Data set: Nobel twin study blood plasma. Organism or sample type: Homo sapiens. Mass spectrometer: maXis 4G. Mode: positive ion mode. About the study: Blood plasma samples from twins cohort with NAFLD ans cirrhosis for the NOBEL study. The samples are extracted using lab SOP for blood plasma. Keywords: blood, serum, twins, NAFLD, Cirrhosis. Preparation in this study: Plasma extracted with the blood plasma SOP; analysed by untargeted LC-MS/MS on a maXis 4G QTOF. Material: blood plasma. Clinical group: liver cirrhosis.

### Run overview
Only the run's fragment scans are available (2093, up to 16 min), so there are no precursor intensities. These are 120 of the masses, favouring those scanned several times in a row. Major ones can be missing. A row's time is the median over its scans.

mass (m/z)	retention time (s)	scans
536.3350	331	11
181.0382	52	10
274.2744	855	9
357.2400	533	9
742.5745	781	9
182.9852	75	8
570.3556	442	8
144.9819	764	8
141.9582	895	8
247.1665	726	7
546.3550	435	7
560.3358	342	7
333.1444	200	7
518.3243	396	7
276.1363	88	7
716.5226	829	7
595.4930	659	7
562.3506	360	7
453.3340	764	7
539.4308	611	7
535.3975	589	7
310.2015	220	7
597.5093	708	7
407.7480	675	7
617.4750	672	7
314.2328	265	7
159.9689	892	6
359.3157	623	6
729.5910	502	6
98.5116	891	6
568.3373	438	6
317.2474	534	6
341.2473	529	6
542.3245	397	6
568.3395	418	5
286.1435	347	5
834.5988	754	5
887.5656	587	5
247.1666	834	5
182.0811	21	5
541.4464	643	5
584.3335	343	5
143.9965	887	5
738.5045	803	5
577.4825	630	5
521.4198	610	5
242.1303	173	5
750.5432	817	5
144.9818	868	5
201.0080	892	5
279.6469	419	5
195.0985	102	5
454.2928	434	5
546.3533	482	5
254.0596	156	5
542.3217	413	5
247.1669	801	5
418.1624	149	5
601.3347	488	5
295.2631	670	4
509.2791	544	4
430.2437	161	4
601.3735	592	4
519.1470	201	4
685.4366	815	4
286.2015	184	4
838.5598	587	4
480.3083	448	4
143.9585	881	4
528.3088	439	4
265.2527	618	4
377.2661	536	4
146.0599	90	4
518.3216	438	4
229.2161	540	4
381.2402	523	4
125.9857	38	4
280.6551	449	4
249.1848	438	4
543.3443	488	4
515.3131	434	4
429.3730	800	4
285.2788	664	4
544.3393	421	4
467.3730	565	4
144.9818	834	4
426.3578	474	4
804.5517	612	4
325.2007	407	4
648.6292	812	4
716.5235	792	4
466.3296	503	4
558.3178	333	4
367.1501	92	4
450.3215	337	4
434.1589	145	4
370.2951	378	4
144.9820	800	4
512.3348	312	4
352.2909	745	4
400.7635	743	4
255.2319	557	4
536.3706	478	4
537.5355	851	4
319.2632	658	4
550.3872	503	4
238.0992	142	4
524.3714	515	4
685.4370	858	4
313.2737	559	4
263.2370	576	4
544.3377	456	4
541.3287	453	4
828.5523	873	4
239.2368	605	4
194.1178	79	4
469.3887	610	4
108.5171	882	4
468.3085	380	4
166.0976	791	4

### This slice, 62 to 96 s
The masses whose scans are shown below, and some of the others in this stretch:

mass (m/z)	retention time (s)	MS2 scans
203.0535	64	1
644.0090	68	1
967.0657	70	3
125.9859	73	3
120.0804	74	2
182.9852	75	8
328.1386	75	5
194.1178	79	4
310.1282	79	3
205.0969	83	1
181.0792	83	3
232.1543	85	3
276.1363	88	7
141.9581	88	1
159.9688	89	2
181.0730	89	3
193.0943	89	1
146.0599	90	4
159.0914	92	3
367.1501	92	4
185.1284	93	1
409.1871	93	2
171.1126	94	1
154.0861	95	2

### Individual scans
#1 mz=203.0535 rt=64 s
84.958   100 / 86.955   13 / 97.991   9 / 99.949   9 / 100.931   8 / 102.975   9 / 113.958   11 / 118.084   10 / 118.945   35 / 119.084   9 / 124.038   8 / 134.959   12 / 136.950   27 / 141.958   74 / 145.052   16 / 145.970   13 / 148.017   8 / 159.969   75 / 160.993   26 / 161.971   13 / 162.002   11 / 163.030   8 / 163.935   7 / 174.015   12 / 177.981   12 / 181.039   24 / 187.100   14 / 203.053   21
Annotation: Best ion formula, uncertain: C7H8N4NaO2+. Another ion of the same compound would help confirm this. Much of the strong signal is not assigned to this ion.

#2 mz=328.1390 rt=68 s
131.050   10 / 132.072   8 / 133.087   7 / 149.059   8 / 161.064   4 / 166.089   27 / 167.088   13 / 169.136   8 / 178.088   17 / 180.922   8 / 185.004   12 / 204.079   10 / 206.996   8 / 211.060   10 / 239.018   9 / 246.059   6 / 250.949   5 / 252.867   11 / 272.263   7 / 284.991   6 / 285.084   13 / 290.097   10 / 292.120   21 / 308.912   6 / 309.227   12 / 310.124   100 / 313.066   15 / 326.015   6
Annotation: Best ion formula, uncertain: C15H22NO7+.

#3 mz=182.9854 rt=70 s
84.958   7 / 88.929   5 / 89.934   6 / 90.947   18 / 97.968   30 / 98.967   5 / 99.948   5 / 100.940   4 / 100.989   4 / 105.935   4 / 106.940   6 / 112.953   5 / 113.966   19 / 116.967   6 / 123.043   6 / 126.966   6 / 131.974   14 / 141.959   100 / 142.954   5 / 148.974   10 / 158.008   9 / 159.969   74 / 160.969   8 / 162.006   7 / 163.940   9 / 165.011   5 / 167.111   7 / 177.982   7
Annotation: Reads as inorganic or metal-containing ion. Estimated probability 0.80.

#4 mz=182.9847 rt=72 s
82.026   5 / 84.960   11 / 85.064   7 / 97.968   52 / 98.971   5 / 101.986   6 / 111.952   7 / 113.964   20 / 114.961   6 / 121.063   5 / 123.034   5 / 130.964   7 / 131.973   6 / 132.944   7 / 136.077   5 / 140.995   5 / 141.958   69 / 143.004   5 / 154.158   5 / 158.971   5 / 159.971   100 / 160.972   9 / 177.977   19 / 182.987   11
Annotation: Reads as inorganic or metal-containing ion. Estimated probability 0.80.

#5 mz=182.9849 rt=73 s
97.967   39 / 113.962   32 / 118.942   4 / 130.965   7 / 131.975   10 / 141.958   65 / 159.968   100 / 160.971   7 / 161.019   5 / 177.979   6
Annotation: Reads as inorganic or metal-containing ion. Estimated probability 0.80.

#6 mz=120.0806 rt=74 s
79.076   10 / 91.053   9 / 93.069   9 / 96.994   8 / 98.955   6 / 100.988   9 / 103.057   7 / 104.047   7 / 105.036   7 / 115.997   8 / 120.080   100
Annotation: Composition C8H10N+; not identified further.

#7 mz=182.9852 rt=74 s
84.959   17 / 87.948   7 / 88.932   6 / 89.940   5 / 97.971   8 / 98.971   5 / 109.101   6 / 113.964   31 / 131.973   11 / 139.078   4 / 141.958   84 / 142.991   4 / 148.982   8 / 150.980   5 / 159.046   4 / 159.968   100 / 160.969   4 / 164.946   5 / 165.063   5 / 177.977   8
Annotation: Reads as inorganic or metal-containing ion. Estimated probability 0.80.

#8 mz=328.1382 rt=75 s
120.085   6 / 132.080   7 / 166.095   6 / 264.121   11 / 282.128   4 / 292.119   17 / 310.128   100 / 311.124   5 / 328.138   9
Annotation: Best ion formula, uncertain: C15H22NO7+. Estimated probability 0.55.
Fragment ions:
132.080 C9H10N+
292.119 C15H18NO5+ (2 H2O lost)
310.128 C15H20NO6+ (H2O lost)
328.138 C15H22NO7+ precursor

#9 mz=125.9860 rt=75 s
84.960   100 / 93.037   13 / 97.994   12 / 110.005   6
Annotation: Best ion formula, uncertain: CH4NO4S+. May be an in-source fragment. Much of the strong signal is not assigned to this ion.

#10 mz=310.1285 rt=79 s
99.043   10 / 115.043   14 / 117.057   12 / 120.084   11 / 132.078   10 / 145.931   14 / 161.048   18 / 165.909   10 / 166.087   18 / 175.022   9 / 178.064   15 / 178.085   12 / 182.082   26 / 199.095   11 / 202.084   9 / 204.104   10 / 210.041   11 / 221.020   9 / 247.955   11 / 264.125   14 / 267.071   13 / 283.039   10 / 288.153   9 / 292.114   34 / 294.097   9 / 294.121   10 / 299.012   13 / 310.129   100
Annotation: Best ion formula, uncertain: C15H20NO6+.

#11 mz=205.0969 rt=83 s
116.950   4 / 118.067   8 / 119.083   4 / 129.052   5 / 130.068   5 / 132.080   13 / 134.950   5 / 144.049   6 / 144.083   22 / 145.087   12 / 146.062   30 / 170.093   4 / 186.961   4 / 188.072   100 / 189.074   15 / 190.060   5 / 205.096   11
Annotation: Composition C11H13N2O2+; not identified further. This scan alone may not settle the call.

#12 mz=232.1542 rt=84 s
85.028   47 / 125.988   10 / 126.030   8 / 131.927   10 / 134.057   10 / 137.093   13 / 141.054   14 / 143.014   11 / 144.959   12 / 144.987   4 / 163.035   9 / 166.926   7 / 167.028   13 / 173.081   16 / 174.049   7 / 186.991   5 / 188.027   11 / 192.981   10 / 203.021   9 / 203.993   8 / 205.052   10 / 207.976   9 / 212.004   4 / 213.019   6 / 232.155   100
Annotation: Best ion formula, uncertain: C11H22NO4+.

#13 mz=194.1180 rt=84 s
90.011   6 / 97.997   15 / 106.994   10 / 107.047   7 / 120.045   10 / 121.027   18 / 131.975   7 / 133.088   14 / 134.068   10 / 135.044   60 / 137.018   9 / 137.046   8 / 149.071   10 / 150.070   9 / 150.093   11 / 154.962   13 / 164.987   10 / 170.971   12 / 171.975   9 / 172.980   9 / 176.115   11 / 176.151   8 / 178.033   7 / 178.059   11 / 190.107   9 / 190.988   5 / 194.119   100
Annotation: Best ion formula, uncertain: C11H16NO2+.

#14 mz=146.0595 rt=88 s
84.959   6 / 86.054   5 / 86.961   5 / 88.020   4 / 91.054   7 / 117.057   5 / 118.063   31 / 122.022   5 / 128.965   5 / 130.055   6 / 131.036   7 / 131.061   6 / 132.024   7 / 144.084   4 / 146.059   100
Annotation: Composition C9H8NO+; not identified further. This scan alone may not settle the call.

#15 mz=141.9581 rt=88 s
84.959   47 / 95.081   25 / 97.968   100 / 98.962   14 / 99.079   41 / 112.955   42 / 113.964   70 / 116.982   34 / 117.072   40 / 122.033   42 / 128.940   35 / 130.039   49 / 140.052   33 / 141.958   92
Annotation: Precursor loses CO to 113.964, CO2 to 97.968. Formula: undetermined. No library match.

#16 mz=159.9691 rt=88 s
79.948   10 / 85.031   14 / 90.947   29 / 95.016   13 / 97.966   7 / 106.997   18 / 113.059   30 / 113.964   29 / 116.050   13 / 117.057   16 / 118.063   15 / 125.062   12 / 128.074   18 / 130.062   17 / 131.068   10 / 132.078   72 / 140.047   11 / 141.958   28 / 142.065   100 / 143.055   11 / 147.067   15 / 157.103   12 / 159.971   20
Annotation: Best ion formula, uncertain: C4H2NO4S+. This scan alone may not settle the call.

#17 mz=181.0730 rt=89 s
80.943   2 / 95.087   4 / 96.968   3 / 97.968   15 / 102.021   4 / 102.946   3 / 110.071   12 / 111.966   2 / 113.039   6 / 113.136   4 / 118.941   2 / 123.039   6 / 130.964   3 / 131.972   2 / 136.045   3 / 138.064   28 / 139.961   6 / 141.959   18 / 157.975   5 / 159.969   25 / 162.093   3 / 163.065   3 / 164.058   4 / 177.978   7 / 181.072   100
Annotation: Reads as inorganic or metal-containing ion. This scan alone may not settle the call. Estimated probability 0.78.

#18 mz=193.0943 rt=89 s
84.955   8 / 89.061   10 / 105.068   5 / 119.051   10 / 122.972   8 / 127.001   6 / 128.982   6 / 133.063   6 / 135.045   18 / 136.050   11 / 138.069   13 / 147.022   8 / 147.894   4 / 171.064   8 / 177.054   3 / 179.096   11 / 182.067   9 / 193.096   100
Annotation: Best ion formula, uncertain: C8H14N2NaO2+. This scan alone may not settle the call.

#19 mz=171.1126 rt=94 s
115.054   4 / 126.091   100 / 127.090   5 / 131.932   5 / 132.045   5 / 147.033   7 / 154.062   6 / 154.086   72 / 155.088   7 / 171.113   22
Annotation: Likely Levetiracetam, CCC(C(N)=O)N1CCCC1=O (C8H14N2O2, [M+H]+). This scan alone may not settle the call. Estimated probability 0.88.
Candidates for C8H14N2O2 [M+H]+, with the chance of each:
Levetiracetam, CCC(C(N)=O)N1CCCC1=O (88%)
something else (12%)
Fragment ions:
126.091 C7H12NO+ (CH3NO lost)
154.086 C8H12NO2+ (NH3 lost)
171.113 C8H15N2O2+ precursor

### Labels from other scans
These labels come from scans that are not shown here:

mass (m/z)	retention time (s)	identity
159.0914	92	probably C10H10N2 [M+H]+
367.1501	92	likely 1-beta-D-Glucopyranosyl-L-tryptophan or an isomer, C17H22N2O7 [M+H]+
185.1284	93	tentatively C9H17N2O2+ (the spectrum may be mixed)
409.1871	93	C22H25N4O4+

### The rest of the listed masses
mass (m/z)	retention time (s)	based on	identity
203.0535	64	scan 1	tentatively C7H8N4NaO2+ (the spectrum may be mixed)
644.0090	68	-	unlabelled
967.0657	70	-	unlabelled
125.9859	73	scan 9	tentatively CH4NO4S+ (the spectrum may be mixed)
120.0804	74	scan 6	probably C8H10N+
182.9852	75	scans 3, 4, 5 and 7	probably an inorganic or metal-containing ion
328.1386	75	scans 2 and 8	tentatively C15H22NO7+
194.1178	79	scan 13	tentatively C11H16NO2+
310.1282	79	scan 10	tentatively C15H20NO6+
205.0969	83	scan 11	probably C11H13N2O2+
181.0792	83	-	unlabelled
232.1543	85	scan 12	tentatively C11H22NO4+
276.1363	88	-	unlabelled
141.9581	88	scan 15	unlabelled
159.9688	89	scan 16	tentatively C4H2NO4S+
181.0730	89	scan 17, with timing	probably [M+Na]+ of the molecule that gives 159.0914 (C10H10N2)
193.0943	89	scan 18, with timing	probably [M+Na]+ of the molecule that gives 171.1126 (likely Levetiracetam)
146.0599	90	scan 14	probably C9H8NO+
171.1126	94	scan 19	likely Levetiracetam, C8H14N2O2 [M+H]+
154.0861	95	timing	probably [M+H-NH3]+ of the molecule that gives 171.1126 (likely Levetiracetam)

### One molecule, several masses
- At 92 s, 2 masses probably come from one molecule, C10H10N2: 159.0914 [M+H]+ and 181.0730 [M+Na]+.
- At 94 s, 3 masses probably come from one molecule, likely Levetiracetam (C8H14N2O2): 171.1126 [M+H]+, 193.0943 [M+Na]+ and 154.0861 [M+H-NH3]+.